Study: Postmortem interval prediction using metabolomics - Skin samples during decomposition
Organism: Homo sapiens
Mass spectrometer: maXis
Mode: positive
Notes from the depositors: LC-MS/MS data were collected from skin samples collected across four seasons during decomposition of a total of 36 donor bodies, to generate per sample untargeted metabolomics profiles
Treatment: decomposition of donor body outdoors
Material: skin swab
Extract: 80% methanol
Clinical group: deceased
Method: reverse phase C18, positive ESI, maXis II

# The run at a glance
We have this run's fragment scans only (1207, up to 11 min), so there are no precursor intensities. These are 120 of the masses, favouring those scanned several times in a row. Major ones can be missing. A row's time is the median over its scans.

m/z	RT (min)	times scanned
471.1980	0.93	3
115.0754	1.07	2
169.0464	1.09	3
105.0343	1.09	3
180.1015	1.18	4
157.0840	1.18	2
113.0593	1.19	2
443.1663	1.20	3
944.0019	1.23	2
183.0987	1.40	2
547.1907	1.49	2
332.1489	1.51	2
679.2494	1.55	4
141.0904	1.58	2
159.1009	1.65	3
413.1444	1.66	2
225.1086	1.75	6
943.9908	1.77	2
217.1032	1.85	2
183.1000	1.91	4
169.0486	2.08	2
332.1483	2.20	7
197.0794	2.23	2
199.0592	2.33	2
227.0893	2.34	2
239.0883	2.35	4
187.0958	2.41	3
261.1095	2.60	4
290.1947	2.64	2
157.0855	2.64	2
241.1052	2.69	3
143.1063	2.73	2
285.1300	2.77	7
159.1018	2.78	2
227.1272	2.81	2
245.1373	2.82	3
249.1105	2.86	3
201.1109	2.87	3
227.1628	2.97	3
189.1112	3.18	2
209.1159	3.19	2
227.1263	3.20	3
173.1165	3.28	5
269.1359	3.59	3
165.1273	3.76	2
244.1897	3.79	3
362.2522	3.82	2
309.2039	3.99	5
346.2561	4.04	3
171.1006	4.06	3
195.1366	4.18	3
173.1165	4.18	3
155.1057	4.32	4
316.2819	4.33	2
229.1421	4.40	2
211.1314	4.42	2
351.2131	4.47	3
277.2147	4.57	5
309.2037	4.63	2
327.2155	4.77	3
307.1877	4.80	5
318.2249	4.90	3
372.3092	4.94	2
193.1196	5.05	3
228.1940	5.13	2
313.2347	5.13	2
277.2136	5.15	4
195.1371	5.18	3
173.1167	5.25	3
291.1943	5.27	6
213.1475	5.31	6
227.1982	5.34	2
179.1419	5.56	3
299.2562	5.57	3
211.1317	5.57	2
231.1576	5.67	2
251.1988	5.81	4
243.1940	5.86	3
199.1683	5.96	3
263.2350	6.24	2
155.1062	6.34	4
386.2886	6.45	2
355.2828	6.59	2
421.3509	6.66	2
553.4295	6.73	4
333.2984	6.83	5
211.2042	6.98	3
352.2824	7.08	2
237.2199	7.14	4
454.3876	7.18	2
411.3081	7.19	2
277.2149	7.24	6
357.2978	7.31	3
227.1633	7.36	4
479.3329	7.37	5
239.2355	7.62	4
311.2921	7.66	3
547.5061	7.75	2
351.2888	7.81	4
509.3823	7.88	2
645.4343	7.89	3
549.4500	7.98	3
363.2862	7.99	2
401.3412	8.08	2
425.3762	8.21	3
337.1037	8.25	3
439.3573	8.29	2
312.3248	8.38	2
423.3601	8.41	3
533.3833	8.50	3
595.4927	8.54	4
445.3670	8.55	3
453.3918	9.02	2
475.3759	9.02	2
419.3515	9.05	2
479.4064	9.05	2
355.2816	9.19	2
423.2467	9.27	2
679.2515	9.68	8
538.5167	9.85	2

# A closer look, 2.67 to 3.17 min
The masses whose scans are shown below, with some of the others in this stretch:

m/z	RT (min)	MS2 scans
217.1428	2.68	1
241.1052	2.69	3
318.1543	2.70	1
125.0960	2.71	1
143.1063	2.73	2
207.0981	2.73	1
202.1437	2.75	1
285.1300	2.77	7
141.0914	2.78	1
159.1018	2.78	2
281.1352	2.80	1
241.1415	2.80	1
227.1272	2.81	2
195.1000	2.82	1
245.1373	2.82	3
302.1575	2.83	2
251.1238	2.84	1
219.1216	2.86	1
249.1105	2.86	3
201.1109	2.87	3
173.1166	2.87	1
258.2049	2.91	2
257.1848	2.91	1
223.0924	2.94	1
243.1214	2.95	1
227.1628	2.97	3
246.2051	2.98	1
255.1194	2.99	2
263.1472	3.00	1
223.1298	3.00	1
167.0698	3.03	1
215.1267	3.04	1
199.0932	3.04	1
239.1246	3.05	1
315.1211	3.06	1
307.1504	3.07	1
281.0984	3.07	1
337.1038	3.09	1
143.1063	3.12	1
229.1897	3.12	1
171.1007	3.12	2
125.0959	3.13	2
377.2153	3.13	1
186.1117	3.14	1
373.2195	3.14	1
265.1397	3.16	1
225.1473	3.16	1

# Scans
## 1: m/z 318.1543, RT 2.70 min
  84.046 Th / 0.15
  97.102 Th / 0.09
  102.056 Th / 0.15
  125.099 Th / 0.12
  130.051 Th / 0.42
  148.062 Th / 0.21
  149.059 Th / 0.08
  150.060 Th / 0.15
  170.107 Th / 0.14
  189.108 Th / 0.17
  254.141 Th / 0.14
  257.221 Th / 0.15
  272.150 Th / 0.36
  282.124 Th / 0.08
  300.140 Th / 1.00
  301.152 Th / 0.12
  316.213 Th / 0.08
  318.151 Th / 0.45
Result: Best ion formula, uncertain: C14H24NO7+. A better scan would help confirm this.

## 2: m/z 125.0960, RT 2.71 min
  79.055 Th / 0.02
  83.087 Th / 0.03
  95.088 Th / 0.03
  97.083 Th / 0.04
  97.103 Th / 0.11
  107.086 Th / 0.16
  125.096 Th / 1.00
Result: Ion formula C8H13O+; adduct and structure open. (p = 0.96).
Peaks: m/z 125.096 precursor; m/z 107.086 C8H11+; m/z 97.103 C7H13+; m/z 83.087 C6H11+; m/z 79.055 C6H7+

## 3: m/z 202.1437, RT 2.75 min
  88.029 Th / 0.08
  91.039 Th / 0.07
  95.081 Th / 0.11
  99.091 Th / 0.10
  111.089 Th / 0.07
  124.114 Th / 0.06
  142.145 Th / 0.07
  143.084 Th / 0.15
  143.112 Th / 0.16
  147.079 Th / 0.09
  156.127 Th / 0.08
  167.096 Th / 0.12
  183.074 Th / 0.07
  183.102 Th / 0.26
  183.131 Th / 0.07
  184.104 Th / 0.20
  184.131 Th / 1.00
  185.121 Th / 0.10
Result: Best ion formula, uncertain: C10H20NO3+.

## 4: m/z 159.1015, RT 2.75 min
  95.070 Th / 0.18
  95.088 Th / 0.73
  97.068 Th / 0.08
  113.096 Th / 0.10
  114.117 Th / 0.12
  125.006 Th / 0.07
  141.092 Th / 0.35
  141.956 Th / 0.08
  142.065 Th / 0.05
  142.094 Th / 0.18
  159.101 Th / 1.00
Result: Ion formula C8H15O3+; adduct and structure open. A better scan would help confirm this.

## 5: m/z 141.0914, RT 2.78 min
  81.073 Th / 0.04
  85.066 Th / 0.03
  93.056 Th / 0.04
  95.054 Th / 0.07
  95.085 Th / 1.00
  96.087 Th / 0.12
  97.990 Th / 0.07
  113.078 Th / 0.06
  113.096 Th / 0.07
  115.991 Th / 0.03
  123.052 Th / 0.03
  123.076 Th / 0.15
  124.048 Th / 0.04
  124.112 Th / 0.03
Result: C8H13O2+; most likely C8H12O2 as [M+H]+. No structure assigned. A better scan would help confirm this. (p = 0.92).
Peaks: m/z 113.096 C7H13O+; m/z 95.085 C7H11+

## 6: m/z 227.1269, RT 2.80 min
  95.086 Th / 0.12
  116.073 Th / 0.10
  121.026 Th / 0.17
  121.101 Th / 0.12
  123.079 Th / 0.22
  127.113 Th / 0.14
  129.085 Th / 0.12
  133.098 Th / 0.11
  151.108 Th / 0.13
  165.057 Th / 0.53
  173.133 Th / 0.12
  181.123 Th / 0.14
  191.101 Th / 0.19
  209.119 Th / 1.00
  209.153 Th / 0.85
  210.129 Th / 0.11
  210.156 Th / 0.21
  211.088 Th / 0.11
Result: Mass differences fit CH2O2 to 181.123, C5H8O4 to 95.086. Low-mass fragments fit 95.086 C7H11+.

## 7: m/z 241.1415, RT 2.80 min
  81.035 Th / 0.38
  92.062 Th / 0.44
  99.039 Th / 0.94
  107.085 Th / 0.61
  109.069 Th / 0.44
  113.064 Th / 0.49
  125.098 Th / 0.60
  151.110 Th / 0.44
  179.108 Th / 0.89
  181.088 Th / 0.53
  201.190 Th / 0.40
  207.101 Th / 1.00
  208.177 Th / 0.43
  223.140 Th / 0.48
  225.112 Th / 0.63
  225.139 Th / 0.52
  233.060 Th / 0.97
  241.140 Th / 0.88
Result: Best ion formula, uncertain: C13H21O4+. A better scan would help confirm this.

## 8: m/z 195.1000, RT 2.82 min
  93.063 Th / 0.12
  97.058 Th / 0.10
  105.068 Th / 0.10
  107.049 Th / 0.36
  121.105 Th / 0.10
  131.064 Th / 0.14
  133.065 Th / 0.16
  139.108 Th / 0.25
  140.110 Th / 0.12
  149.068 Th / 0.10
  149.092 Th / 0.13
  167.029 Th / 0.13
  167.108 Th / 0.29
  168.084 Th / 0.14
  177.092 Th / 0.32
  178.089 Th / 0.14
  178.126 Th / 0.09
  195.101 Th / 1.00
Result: Best ion formula, uncertain: C11H15O3+.

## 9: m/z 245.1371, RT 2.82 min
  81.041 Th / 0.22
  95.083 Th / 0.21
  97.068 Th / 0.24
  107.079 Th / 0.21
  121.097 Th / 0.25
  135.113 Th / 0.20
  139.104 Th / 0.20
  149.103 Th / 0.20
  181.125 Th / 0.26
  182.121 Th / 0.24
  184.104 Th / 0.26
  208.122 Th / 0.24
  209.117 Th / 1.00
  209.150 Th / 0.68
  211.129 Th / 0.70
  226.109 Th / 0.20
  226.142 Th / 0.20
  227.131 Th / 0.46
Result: Mass differences fit 2 H2O to 209.117.

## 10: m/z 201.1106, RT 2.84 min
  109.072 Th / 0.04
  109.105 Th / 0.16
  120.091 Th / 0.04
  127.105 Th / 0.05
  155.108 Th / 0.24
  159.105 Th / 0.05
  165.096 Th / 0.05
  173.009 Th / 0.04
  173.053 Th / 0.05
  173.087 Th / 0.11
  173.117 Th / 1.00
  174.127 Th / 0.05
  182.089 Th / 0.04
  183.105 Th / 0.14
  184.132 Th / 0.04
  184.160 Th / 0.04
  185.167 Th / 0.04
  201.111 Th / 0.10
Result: Best ion formula, uncertain: C10H17O4+. A better scan would help confirm this. (p = 0.89).
Peaks: m/z 201.111 precursor; m/z 173.117 C9H17O3+; m/z 155.108 C9H15O2+

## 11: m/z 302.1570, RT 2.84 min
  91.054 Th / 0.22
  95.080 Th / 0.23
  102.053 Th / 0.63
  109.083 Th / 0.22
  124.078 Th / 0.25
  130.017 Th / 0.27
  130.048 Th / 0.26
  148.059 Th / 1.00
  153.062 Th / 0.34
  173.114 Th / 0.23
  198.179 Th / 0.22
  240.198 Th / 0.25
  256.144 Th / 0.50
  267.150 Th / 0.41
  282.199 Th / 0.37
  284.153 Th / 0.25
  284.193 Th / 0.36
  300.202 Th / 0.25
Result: Ion formula C14H24NO6+; adduct and structure open. A better scan would help confirm this. Much of the strong signal is not assigned to this ion.

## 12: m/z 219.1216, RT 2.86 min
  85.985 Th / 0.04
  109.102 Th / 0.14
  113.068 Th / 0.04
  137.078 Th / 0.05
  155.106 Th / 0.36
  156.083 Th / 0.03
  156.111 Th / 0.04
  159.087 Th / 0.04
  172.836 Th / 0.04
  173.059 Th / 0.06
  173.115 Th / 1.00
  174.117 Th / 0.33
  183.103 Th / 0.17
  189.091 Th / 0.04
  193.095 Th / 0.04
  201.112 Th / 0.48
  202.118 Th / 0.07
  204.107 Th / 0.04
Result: C10H19O5+; most likely C10H18O5 as [M+H]+. No structure assigned. A better scan would help confirm this. (p = 0.76).
Peaks: m/z 201.112 C10H17O4+; m/z 183.103 C10H15O3+; m/z 173.115 C9H17O3+; m/z 155.106 C9H15O2+; m/z 109.102 C8H13+

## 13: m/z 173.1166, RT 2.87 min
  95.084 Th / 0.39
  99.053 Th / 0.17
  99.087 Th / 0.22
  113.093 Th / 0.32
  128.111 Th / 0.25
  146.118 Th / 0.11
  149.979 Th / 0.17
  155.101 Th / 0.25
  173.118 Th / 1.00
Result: Best ion formula, uncertain: C9H17O3+.

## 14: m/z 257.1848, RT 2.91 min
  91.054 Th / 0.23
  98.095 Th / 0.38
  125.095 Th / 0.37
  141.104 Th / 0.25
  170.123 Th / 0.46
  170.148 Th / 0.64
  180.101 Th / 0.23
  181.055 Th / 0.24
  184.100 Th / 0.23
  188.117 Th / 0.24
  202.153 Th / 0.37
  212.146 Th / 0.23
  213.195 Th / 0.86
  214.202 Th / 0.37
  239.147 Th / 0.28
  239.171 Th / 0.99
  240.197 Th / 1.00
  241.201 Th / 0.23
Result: Mass differences fit CO2 to 213.195. Low-mass fragments fit 98.095 C6H12N+.

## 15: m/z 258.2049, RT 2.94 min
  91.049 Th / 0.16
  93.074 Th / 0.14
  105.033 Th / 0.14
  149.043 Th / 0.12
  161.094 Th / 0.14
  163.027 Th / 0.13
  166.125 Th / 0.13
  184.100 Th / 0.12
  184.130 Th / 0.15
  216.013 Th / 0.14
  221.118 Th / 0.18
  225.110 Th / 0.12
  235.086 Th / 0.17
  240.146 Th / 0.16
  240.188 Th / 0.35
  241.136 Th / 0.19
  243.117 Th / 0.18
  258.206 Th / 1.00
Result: Best ion formula, uncertain: C14H28NO3+. A better scan would help confirm this. Much of the strong signal is not assigned to this ion.

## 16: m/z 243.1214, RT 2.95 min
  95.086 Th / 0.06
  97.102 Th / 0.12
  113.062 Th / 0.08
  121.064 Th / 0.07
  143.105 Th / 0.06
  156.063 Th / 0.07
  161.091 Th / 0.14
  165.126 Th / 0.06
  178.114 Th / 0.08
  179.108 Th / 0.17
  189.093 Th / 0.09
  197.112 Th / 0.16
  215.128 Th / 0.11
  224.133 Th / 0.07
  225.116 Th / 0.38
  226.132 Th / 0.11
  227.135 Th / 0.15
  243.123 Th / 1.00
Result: Best ion formula, uncertain: C12H19O5+. A better scan would help confirm this.

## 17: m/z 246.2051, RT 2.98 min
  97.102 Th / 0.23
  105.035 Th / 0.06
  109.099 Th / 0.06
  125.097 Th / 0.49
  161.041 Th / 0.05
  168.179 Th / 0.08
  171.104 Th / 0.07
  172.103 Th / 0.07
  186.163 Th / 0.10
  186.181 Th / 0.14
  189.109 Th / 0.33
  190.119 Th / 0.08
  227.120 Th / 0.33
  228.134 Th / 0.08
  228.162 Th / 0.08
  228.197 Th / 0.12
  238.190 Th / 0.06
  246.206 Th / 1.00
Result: Best ion formula, uncertain: C13H28NO3+.

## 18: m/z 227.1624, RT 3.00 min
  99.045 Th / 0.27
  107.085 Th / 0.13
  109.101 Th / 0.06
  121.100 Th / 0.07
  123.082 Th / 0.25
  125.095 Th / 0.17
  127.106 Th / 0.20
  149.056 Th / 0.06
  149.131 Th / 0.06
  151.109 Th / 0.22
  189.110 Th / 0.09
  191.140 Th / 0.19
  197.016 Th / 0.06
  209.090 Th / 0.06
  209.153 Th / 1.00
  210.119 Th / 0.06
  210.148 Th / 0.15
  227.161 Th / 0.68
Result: Best ion formula, uncertain: C13H23O3+. (p = 0.81).
Peaks: m/z 209.153 C13H21O2+; m/z 149.131 C11H17+; m/z 125.095 C8H13O+; m/z 123.082 C8H11O+; m/z 121.100 C9H13+; m/z 109.101 C8H13+; m/z 107.085 C8H11+; m/z 99.045 C5H7O2+

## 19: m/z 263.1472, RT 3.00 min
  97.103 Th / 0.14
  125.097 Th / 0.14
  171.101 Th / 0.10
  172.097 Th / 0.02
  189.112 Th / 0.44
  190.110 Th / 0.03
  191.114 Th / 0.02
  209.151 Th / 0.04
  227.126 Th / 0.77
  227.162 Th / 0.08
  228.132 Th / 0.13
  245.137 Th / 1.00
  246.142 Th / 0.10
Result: A weak lead: MG 9:1;O2, C12H22O6, [M+H]+. (p = 0.51).
Peaks: m/z 245.137 C12H21O5+; m/z 227.126 C12H19O4+; m/z 189.112 C9H17O4+; m/z 171.101 C9H15O3+; m/z 125.097 C8H13O+; m/z 97.103 C7H13+

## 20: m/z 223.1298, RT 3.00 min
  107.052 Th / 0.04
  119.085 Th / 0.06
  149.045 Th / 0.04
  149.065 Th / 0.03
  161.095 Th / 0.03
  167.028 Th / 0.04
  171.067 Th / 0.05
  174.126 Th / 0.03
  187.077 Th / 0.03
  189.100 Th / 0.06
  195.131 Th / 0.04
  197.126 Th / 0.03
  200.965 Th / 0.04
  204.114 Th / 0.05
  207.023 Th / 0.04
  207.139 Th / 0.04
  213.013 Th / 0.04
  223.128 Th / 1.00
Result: Unassigned.

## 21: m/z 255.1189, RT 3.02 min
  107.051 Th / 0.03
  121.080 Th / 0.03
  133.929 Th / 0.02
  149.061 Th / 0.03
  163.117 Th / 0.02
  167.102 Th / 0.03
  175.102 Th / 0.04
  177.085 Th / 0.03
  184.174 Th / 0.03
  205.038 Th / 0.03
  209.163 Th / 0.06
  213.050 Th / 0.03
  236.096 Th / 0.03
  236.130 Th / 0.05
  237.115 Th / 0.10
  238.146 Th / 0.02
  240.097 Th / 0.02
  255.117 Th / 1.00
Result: Not annotated.

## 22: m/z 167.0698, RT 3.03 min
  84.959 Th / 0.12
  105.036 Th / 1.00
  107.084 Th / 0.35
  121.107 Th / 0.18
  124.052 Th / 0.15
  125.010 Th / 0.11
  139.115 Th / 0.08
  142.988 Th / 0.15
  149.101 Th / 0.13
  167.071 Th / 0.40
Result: Ion formula C9H11O3+; adduct and structure open. A better scan would help confirm this.

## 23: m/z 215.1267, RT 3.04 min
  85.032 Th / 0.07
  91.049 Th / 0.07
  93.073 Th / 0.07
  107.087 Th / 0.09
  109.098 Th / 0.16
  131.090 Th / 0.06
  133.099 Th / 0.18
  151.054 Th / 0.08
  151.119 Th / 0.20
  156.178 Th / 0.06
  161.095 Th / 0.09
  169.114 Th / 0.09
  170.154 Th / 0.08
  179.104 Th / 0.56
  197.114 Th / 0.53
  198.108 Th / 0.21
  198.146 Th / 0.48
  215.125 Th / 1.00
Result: Mass differences fit 3 H2O to 161.095.

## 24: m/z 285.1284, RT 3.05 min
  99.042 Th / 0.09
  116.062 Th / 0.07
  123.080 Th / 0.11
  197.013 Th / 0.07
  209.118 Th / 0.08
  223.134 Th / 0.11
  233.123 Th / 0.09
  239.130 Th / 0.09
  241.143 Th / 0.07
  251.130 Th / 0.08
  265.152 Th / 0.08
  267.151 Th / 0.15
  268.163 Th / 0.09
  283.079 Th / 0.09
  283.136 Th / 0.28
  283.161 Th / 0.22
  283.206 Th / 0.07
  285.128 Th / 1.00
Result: Best ion formula, uncertain: C12H22NaO6+. Another ion of the same compound would help confirm this.

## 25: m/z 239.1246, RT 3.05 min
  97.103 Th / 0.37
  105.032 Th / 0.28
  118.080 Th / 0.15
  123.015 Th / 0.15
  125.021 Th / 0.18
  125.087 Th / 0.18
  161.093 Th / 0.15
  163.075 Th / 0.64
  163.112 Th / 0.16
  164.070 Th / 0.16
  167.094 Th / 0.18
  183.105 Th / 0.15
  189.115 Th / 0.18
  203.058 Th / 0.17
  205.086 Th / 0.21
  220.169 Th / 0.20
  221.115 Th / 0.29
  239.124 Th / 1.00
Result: Mass differences fit H2O to 221.115. Low-mass fragments fit 97.103 C7H13+.

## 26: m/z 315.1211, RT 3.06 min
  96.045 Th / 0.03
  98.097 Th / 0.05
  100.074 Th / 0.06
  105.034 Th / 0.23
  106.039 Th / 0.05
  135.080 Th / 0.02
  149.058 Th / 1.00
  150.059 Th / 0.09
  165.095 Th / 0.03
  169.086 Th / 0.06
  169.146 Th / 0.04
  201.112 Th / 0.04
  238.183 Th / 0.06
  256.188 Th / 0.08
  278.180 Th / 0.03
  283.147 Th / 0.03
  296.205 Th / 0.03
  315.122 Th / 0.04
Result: C18H19O5+; most likely C18H18O5 as [M+H]+. No structure assigned. A better scan would help confirm this. (p = 0.76).
Peaks: m/z 315.122 precursor; m/z 169.086 C9H13O3+; m/z 149.058 C9H9O2+; m/z 105.034 C7H5O+
Chance of each structure for C18H18O5 [M+H]+: 0.31 Diethylene glycol dibenzoate, O=C(OCCOCCOC(=O)c1ccccc1)c1ccccc1; 0.69 not listed

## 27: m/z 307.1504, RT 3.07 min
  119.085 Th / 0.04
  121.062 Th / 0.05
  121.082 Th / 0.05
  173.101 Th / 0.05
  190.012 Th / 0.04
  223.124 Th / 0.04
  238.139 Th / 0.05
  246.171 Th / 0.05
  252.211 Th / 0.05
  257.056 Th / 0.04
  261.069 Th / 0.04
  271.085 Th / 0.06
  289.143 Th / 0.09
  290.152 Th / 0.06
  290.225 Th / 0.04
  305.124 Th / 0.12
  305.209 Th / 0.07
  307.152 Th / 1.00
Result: Mass differences fit H2O to 289.143.

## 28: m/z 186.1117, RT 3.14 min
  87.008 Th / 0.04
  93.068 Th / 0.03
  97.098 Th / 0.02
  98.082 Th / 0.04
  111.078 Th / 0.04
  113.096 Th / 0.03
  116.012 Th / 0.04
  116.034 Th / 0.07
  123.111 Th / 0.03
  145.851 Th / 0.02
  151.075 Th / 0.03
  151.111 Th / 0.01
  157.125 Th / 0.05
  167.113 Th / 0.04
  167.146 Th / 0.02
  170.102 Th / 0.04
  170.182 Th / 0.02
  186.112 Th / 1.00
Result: Best ion formula, uncertain: C9H16NO3+. A better scan would help confirm this.

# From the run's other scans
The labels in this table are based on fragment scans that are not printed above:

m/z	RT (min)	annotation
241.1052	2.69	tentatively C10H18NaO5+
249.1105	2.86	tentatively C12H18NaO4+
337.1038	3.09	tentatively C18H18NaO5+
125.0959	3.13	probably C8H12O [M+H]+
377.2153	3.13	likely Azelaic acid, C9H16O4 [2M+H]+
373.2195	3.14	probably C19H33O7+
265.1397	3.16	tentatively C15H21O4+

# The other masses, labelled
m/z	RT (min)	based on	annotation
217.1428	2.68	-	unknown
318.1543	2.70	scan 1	tentatively C14H24NO7+
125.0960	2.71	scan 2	C8H13O+
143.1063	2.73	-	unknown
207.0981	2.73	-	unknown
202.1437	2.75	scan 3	tentatively C10H20NO3+
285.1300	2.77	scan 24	tentatively C12H22NaO6+
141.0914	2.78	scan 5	probably C8H12O2 [M+H]+
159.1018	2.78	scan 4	probably C8H15O3+
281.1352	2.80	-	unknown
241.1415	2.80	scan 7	tentatively C13H21O4+
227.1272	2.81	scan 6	unknown
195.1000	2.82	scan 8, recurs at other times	tentatively C11H15O3+ (perhaps background, or a peak's tail)
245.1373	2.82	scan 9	unknown
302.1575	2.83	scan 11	probably C14H24NO6+ (the spectrum may be mixed)
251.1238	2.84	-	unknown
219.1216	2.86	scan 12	probably C10H18O5 [M+H]+
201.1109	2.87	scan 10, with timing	probably [M+H-H2O]+ of the molecule that gives 219.1216 (C10H18O5)
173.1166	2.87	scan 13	tentatively C9H17O3+
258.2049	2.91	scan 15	tentatively C14H28NO3+ (the spectrum may be mixed)
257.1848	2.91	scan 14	unknown
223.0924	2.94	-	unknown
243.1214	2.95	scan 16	tentatively C12H19O5+
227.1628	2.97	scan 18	tentatively C13H23O3+
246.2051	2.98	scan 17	tentatively C13H28NO3+
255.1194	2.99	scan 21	unknown
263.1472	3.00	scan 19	tentatively MG 9:1;O2, C12H22O6 [M+H]+
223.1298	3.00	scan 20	unknown
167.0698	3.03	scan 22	probably C9H11O3+
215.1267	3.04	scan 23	unknown
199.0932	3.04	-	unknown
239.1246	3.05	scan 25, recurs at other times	unknown (perhaps background, or a peak's tail)
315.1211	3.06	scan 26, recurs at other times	probably C18H18O5 [M+H]+ (perhaps background, or a peak's tail)
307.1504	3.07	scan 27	unknown
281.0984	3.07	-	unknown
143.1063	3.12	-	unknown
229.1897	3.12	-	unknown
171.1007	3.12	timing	probably [M+H-H2O]+ of the molecule that gives 377.2153 (likely Azelaic acid)
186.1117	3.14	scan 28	tentatively C9H16NO3+
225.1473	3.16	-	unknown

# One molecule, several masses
- At 2.86 min, 2 masses probably come from one molecule, C10H18O5: 219.1216 [M+H]+ and 201.1109 [M+H-H2O]+.
- At 3.13 min, 2 masses probably come from one molecule, likely Azelaic acid (C9H16O4): 377.2153 [2M+H]+ and 171.1007 [M+H-H2O]+.